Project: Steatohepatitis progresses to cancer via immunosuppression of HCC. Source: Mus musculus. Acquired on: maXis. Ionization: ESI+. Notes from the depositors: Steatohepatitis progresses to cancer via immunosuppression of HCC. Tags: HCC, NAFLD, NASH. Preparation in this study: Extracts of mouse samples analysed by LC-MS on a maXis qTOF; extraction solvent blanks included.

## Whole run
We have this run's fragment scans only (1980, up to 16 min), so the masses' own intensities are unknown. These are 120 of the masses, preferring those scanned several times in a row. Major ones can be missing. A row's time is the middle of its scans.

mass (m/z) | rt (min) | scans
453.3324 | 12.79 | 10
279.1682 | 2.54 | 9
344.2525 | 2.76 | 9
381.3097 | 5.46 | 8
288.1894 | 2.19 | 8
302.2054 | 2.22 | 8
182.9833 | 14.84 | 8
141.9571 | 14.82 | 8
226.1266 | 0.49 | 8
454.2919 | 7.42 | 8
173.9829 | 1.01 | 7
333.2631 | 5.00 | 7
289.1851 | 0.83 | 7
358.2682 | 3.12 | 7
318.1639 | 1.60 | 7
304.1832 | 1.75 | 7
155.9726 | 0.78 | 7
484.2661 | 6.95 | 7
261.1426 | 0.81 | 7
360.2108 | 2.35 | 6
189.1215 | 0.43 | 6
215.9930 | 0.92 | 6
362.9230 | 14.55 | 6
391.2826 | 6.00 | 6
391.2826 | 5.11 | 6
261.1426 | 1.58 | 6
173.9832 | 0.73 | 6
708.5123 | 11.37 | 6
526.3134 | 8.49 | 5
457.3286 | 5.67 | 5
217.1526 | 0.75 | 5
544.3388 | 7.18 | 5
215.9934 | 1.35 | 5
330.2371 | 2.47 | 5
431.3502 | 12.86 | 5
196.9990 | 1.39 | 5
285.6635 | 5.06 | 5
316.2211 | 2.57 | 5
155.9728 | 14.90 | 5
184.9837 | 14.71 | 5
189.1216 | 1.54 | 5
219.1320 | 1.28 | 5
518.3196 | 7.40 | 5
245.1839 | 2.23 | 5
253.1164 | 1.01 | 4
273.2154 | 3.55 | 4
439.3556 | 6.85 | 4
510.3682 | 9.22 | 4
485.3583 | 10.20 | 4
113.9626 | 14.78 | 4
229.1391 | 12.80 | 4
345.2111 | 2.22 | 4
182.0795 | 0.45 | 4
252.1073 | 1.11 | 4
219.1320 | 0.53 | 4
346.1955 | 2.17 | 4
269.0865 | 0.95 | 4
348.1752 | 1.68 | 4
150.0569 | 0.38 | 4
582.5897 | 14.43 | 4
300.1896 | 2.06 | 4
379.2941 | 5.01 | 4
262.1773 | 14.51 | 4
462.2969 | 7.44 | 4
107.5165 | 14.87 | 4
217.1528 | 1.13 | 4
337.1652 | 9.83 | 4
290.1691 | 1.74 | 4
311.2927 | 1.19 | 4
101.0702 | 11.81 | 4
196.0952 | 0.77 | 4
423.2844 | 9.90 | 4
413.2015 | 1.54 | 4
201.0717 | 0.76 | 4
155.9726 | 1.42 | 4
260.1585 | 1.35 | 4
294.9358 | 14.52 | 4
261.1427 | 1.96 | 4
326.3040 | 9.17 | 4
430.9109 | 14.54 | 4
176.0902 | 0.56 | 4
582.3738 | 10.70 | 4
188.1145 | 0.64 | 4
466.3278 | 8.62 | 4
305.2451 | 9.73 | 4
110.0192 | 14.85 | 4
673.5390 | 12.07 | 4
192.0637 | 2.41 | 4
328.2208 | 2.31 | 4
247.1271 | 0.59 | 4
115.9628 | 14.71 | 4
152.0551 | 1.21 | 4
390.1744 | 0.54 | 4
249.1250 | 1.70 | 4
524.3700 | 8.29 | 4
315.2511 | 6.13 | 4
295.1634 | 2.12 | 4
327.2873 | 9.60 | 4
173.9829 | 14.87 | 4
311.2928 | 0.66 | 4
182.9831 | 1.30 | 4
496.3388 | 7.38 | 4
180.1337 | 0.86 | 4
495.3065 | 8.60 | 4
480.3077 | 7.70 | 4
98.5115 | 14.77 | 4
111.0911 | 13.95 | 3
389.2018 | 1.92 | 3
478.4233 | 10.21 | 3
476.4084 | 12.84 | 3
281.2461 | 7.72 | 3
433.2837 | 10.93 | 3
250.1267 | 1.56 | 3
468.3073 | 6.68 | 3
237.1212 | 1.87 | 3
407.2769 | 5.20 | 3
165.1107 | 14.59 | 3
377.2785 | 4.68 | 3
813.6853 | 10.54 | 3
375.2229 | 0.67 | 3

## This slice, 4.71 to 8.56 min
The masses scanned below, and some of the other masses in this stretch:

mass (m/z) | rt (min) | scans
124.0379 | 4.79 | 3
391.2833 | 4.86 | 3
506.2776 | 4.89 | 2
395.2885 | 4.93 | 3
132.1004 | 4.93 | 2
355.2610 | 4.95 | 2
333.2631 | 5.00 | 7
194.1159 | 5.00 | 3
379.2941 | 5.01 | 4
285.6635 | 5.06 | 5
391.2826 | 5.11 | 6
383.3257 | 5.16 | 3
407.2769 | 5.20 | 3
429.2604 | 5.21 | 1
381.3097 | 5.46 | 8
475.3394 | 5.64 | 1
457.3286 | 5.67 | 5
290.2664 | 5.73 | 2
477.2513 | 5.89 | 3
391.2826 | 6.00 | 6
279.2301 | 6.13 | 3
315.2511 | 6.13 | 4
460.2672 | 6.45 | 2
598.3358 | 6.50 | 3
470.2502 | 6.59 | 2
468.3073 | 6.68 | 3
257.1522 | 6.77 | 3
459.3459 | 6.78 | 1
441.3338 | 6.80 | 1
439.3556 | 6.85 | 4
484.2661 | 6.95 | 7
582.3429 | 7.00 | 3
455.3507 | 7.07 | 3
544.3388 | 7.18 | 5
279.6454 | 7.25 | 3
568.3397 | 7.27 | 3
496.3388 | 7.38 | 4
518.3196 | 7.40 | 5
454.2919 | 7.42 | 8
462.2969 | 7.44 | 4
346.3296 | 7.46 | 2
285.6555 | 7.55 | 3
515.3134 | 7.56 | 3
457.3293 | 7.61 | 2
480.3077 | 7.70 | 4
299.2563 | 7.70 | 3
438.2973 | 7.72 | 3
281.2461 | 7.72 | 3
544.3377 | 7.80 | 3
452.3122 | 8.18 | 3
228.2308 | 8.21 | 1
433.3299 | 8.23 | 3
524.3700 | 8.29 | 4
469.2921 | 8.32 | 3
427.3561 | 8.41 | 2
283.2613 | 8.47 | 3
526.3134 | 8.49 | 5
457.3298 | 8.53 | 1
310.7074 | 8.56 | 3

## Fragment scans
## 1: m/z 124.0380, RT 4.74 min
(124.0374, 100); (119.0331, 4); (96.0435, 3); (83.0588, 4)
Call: Tentative composition C6H6NO2+.

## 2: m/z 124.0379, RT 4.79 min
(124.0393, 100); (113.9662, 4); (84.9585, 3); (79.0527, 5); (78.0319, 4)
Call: Tentative composition C6H6NO2+.

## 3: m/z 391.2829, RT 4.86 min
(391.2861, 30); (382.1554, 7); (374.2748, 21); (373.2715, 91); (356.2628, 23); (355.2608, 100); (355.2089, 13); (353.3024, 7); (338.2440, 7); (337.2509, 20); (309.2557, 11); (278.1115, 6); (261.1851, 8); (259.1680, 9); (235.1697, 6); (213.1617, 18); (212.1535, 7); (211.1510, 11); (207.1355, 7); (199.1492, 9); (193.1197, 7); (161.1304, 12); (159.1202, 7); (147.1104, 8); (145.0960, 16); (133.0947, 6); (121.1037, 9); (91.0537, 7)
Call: Likely cholic acid, CC(CCC(=O)O)C1CCC2C3C(O)CC4CC(O)CCC4(C)C3CC(O)C12C or a close isomer (C24H40O5, [M+H-H2O]+). Estimated probability 0.71. Likely class: Steroids and steroid derivatives.
Possible structures (probability): 34% cholic acid, CC(CCC(=O)O)C1CCC2C3C(O)CC4CC(O)CCC4(C)C3CC(O)C12C as [M+H-H2O]+; 4% CC(CCC(=O)O)C1CCC2C3CCC4CC(O)CCC4(C)C34OC4CC12C as [M+H]+; 4% 3beta-Hydroxy-11-oxo-5beta-cholan-24-oic Acid, CC(CCC(=O)O)C1CCC2C3CCC4CC(O)CCC4(C)C3C(=O)CC12C as [M+H]+; 4% CC(CCC(=O)O)C1CCC2C3C(O)CC4CC(O)CCC4(C)C3C(O)CC12C as [M+H-H2O]+; 4% 3alpha,12alpha,15alpha-Trihydroxy-5beta-cholan-24-oic Acid, CC(CCC(=O)O)C1CC(O)C2C3CCC4CC(O)CCC4(C)C3CC(O)C12C as [M+H-H2O]+; 50% something else
Assigned peaks: 391.2861 C24H39O4+ precursor; 373.2715 C24H37O3+; 355.2608 C24H35O2+; 337.2509 C24H33O+; 309.2557 C23H33+; 261.1851 C17H25O2+; 259.1680 C17H23O2+; 235.1697 C15H23O2+; 213.1617 C16H21+; 207.1355 C13H19O2+; 193.1197 C12H17O2+; 161.1304 C12H17+; 91.0537 C7H7+

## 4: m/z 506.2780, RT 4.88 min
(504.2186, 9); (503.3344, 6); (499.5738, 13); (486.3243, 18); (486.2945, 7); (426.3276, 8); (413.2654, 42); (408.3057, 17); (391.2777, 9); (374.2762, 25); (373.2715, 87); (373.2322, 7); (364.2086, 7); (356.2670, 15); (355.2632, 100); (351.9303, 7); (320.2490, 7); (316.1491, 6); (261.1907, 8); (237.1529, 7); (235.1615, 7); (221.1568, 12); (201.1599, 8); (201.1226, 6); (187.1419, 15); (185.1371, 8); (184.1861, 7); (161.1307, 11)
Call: Tentative composition C24H44NO8S+. Another ion of the same compound would help confirm this. Estimated probability 0.58.
Assigned peaks: 413.2654 C23H41O4S+; 408.3057 C24H42NO4+; 373.2715 C21H41O3S+; 373.2322 C23H33O4+; 364.2086 C17H34NO5S+; 355.2632 C21H39O2S+; 221.1568 C11H25O2S+; 161.1307 C12H17+

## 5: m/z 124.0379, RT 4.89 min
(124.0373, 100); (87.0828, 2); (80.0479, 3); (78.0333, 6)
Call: Likely formula C6H5NO2 ([M+H]+, ion C6H6NO2+). Estimated probability 0.92.
Possible structures for C6H5NO2 [M+H]+ (probability): 48% nicotinic acid, O=C(O)c1cccnc1; 15% Picolinic acid, O=C(O)c1ccccn1; 8% Isonicotinic acid, O=C(O)c1ccncc1; 29% something else
Assigned peaks: 124.0373 C6H6NO2+ precursor; 80.0479 C5H6N+; 78.0333 C5H4N+

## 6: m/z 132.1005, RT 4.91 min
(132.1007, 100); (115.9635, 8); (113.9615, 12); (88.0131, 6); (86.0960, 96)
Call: Tentatively Leucine, CC(C)CC(N)C(=O)O or a related isomer (C6H13NO2, [M+H]+). Estimated probability 0.55.
Assigned peaks: 132.1007 C6H14NO2+ precursor; 86.0960 C5H12N+

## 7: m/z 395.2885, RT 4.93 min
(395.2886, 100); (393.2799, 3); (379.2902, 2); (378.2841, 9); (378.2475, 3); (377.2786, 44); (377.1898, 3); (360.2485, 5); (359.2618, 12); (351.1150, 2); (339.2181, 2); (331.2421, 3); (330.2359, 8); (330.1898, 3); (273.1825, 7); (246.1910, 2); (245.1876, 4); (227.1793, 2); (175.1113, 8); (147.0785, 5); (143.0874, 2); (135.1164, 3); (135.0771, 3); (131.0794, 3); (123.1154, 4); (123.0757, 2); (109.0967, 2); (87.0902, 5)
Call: Likely formula C22H38N2O4 ([M+H]+, ion C22H39N2O4+). This scan alone may not settle the call. Estimated probability 0.74.
Assigned peaks: 395.2886 C22H39N2O4+ precursor; 377.2786 C22H37N2O3+; 360.2485 C22H34NO3+; 245.1876 C17H25O+; 175.1113 C12H15O+; 147.0785 C10H11O+; 135.1164 C10H15+; 135.0771 C4H11N2O3+; 131.0794 C5H11N2O2+; 123.1154 C9H15+; 123.0757 C3H11N2O3+; 87.0902 C4H11N2+

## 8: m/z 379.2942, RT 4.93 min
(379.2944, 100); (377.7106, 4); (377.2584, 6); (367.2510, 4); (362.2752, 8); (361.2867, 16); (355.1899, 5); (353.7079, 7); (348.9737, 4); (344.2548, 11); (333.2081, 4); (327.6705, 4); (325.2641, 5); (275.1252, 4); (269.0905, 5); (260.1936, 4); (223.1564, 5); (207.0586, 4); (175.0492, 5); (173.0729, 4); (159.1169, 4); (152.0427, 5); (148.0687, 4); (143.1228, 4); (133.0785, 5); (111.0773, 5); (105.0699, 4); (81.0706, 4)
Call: Tentative composition C22H39N2O3+. This scan alone may not settle the call.

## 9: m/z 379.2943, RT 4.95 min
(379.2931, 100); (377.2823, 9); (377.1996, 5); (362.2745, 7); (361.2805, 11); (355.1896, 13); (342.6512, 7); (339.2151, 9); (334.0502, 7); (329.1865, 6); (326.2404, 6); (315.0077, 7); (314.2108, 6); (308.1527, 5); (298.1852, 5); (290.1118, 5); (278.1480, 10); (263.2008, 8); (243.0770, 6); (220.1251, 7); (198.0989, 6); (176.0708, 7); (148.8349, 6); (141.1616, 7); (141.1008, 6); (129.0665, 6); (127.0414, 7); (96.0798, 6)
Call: Tentative composition C22H39N2O3+. This scan alone may not settle the call.

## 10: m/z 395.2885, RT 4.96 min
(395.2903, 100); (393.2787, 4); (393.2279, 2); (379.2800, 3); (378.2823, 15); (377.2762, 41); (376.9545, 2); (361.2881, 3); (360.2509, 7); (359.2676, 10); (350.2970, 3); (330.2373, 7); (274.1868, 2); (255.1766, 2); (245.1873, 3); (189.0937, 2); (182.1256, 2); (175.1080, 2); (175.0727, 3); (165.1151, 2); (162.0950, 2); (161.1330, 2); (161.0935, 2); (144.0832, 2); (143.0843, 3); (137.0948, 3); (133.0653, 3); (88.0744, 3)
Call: Likely formula C22H38N2O4 ([M+H]+, ion C22H39N2O4+). This scan alone may not settle the call. Estimated probability 0.73.
Assigned peaks: 395.2903 C22H39N2O4+ precursor; 377.2762 C22H37N2O3+; 360.2509 C22H34NO3+; 359.2676 C22H35N2O2+; 330.2373 C21H32NO2+; 245.1873 C17H25O+; 175.1080 C7H15N2O3+; 175.0727 C11H11O2+; 161.1330 C12H17+; 161.0935 C11H13O+; 143.0843 C11H11+; 137.0948 C9H13O+; 133.0653 C9H9O+; 88.0744 C4H10NO+

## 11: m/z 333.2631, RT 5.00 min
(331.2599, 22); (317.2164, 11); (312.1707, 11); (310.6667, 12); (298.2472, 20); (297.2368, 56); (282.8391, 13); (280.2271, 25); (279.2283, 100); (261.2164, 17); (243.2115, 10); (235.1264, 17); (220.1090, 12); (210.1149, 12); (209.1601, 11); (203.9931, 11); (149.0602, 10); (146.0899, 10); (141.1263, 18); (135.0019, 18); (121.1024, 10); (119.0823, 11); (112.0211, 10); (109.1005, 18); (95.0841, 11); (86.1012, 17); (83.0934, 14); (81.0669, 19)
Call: Composition C18H37O5+; not identified further. This scan alone may not settle the call. Much of the strong signal is not assigned to this ion.

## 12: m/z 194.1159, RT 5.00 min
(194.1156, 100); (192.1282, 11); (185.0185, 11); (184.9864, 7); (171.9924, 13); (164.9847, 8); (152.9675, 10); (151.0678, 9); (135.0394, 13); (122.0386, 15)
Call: Tentative composition C11H16NO2+. This scan alone may not settle the call.

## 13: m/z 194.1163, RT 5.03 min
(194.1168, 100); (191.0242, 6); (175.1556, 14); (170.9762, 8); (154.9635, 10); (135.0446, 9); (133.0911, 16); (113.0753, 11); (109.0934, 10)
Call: Tentative composition C11H16NO2+. This scan alone may not settle the call.

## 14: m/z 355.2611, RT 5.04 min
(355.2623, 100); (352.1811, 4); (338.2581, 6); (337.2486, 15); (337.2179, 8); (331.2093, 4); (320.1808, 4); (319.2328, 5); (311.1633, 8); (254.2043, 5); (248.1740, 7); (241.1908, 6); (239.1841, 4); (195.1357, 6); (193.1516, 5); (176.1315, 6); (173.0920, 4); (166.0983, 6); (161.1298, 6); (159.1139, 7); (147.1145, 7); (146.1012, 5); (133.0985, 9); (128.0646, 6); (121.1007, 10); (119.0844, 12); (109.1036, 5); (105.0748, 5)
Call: Tentative composition C24H35O2+. May be an in-source fragment.

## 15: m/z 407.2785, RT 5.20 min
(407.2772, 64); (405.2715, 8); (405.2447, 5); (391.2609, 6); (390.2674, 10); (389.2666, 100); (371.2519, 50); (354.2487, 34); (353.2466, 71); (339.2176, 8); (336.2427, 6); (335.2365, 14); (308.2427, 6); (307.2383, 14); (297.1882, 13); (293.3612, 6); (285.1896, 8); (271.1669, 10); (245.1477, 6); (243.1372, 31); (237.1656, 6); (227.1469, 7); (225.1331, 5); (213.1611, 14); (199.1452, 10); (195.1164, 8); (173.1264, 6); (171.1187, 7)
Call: Tentatively 3-alpha-7-beta-12-keto, CC(CCC(=O)O)C1CCC2C3C(O)CC4CC(O)CCC4(C)C3CC(=O)C12C (C24H38O5, [M+H]+). Estimated probability 0.55. Likely class: Steroids and steroid derivatives.
Possible structures for C24H38O5 [M+H]+ (probability): 55% 3-alpha-7-beta-12-keto, CC(CCC(=O)O)C1CCC2C3C(O)CC4CC(O)CCC4(C)C3CC(=O)C12C; 5% 3alpha,12beta-Dihydroxy-11-oxo-5beta-cholan-24-oic Acid, CC(CCC(=O)O)C1CCC2C3CCC4CC(O)CCC4(C)C3C(=O)C(O)C12C; 4% CC(CCC(=O)O)C1CC(=O)C2C3CCC4CC(O)CCC4(C)C3CC(O)C12C; 36% something else
Assigned peaks: 389.2666 C24H37O4+; 371.2519 C24H35O3+; 353.2466 C24H33O2+; 339.2176 C19H31O5+; 335.2365 C24H31O+; 307.2383 C23H31+; 237.1656 C11H25O5+; 213.1611 C16H21+; 199.1452 C15H19+; 195.1164 C15H15+

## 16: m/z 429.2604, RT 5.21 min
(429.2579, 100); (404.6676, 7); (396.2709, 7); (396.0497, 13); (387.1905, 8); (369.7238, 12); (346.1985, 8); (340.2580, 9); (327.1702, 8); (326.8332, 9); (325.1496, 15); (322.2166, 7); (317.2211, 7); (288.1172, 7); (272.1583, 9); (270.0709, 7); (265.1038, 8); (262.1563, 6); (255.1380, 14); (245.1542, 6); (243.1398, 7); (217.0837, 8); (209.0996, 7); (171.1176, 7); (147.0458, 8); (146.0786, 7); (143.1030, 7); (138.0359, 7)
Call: Comes out with scan 15, and the two masses fit one molecule, C24H38O5, as [M+H]+ there and [M+Na]+ here. The ion is then C24H38NaO5+.

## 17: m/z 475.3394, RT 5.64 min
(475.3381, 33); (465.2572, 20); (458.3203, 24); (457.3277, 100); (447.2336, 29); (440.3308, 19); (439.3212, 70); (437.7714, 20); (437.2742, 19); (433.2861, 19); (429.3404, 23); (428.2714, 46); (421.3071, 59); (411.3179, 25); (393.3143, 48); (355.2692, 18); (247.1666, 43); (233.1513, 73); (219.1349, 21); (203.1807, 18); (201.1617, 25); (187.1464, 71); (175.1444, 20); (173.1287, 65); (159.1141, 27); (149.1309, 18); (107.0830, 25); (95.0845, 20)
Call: Composition C29H47O5+; not identified further. Estimated probability 0.95.
Assigned peaks: 475.3381 C29H47O5+ precursor; 457.3277 C29H45O4+; 439.3212 C29H43O3+; 421.3071 C29H41O2+; 393.3143 C28H41O+; 247.1666 C16H23O2+; 233.1513 C15H21O2+; 219.1349 C14H19O2+; 201.1617 C15H21+; 187.1464 C14H19+; 159.1141 C12H15+; 149.1309 C11H17+; 107.0830 C8H11+; 95.0845 C7H11+

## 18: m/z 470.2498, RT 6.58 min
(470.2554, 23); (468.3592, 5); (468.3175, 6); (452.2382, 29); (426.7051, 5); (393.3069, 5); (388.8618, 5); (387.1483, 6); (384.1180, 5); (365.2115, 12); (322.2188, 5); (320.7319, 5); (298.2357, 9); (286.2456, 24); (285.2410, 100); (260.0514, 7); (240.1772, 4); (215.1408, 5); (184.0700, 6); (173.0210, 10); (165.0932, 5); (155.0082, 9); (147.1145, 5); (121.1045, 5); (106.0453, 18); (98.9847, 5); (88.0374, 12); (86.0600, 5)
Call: A weak lead: LPS 14:0, C20H40NO9P, [M+H]+. Estimated probability 0.62.
Assigned peaks: 452.2382 C20H39NO8P+; 322.2188 C15H32NO6+; 298.2357 C17H32NO3+; 285.2410 C17H33O3+; 260.0514 C6H15NO8P+; 215.1408 C15H19O+; 184.0700 C5H15NO4P+; 155.0082 C3H8O5P+; 147.1145 C11H15+; 98.9847 H4O4P+; 88.0374 C3H6NO2+; 86.0600 C4H8NO+

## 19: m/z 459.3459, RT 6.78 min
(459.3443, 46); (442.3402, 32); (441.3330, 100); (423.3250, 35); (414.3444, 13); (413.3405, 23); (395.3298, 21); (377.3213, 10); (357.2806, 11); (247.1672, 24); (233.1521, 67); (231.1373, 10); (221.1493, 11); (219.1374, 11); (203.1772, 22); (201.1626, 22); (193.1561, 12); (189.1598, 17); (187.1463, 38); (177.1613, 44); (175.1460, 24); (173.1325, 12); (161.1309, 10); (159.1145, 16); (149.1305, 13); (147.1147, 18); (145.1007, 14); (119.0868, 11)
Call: Composition C29H47O4+; not identified further. Estimated probability 1.00.
Assigned peaks: 459.3443 C29H47O4+ precursor; 441.3330 C29H45O3+; 423.3250 C29H43O2+; 413.3405 C28H45O2+; 395.3298 C28H43O+; 377.3213 C28H41+; 247.1672 C16H23O2+; 233.1521 C15H21O2+; 231.1373 C15H19O2+; 219.1374 C14H19O2+; 203.1772 C15H23+; 201.1626 C15H21+; 193.1561 C13H21O+; 187.1463 C14H19+; 177.1613 C13H21+; 175.1460 C13H19+; 173.1325 C13H17+; 161.1309 C12H17+; 159.1145 C12H15+; 149.1305 C11H17+; 147.1147 C11H15+; 145.1007 C11H13+

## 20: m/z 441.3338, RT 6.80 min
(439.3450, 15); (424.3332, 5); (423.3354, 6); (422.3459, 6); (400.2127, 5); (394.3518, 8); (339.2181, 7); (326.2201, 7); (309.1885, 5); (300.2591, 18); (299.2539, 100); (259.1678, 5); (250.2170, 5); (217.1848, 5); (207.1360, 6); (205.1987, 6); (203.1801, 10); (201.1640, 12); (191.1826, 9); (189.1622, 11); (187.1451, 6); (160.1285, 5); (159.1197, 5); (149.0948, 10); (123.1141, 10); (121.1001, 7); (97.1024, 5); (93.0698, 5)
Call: Tentative composition C29H45O3+. Estimated probability 0.57.
Assigned peaks: 299.2539 C18H35O3+; 259.1678 C17H23O2+; 207.1360 C13H19O2+; 203.1801 C15H23+; 201.1640 C15H21+; 189.1622 C14H21+; 187.1451 C14H19+; 149.0948 C10H13O+; 121.1001 C9H13+; 93.0698 C7H9+

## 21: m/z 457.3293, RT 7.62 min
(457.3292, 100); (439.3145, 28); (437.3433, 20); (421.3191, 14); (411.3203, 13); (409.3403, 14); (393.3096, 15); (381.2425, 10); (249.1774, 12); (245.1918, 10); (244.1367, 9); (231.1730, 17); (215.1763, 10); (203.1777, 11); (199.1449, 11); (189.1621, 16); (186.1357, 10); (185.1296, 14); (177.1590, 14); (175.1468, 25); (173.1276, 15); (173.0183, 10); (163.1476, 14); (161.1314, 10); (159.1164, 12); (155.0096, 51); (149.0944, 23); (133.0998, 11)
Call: Tentative composition C29H45O4+.

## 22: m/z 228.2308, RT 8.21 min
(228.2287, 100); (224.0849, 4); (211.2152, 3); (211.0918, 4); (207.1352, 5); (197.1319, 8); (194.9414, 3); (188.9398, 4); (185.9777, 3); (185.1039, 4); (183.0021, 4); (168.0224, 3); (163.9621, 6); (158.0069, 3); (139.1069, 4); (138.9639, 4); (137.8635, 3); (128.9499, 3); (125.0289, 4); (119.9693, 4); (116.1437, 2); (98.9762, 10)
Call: Tentative composition C14H30NO+. The call may need more than this one scan.

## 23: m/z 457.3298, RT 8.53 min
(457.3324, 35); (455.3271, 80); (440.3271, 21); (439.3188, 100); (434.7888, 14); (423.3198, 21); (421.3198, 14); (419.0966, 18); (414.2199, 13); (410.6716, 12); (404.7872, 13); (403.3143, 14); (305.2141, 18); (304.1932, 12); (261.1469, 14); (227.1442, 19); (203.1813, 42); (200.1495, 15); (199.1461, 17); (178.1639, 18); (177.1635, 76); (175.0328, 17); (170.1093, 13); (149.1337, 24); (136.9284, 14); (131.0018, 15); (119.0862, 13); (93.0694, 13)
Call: Tentative composition C29H45O4+.

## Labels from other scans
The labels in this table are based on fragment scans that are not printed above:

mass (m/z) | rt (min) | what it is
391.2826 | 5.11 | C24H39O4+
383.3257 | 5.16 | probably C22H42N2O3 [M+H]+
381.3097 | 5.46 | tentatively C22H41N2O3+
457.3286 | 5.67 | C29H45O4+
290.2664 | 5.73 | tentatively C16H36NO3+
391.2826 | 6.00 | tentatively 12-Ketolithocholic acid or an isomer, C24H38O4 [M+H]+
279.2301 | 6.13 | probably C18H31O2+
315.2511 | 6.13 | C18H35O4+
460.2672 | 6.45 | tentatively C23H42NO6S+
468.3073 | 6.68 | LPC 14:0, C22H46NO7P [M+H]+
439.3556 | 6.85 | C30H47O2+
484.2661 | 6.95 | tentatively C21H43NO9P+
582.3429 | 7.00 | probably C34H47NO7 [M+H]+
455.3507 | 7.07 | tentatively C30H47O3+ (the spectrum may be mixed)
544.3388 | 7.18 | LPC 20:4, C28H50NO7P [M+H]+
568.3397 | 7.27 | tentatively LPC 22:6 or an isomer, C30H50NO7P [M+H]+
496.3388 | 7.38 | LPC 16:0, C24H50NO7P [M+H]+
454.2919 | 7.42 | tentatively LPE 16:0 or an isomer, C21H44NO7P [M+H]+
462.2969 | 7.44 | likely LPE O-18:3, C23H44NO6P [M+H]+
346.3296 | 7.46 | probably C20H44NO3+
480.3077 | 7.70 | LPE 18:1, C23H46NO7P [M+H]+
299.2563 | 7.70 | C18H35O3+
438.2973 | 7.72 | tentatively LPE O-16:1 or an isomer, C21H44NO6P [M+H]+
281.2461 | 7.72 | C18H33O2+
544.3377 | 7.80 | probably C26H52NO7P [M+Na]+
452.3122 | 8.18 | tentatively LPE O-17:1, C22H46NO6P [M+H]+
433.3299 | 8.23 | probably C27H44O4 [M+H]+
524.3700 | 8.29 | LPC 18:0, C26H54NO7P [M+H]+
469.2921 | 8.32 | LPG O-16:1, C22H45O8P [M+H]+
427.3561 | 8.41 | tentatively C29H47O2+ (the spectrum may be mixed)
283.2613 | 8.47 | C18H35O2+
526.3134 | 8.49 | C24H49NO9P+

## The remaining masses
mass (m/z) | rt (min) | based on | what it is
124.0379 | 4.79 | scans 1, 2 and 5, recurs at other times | probably C6H5NO2 [M+H]+ (perhaps background, or a peak's tail)
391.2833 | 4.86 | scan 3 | likely cholic acid or an isomer, C24H40O5 [M+H-H2O]+
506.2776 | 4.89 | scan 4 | tentatively C24H44NO8S+
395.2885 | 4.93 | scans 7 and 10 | probably C22H38N2O4 [M+H]+
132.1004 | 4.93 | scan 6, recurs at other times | tentatively Leucine or an isomer, C6H13NO2 [M+H]+ (perhaps background, or a peak's tail)
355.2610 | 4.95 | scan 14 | tentatively C24H35O2+
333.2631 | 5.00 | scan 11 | probably C18H37O5+ (the spectrum may be mixed)
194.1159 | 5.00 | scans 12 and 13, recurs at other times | tentatively C11H16NO2+ (perhaps background, or a peak's tail)
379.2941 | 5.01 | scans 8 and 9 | tentatively C22H39N2O3+
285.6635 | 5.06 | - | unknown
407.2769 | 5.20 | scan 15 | tentatively 3-alpha-7-beta-12-keto, C24H38O5 [M+H]+
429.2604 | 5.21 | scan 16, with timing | probably [M+Na]+ of the molecule that gives 407.2769 (tentatively 3-alpha-7-beta-12-keto)
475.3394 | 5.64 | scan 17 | C29H47O5+
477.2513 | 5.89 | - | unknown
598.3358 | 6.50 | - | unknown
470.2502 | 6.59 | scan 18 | tentatively LPS 14:0, C20H40NO9P [M+H]+
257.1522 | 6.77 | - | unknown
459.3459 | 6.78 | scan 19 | C29H47O4+
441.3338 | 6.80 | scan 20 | tentatively C29H45O3+
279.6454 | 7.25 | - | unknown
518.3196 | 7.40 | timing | probably [M+Na]+ of the molecule that gives 496.3388 (LPC 16:0)
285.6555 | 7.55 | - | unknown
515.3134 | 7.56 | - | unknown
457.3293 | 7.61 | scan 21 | tentatively C29H45O4+
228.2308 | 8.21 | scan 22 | tentatively C14H30NO+
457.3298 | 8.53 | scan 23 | tentatively C29H45O4+
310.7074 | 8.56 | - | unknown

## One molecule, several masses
- At 5.20 min, 2 masses probably come from one molecule, tentatively 3-alpha-7-beta-12-keto (C24H38O5): 407.2769 [M+H]+ and 429.2604 [M+Na]+.
- At 7.38 min, 2 masses probably come from one molecule, LPC 16:0 (C24H50NO7P): 496.3388 [M+H]+ and 518.3196 [M+Na]+.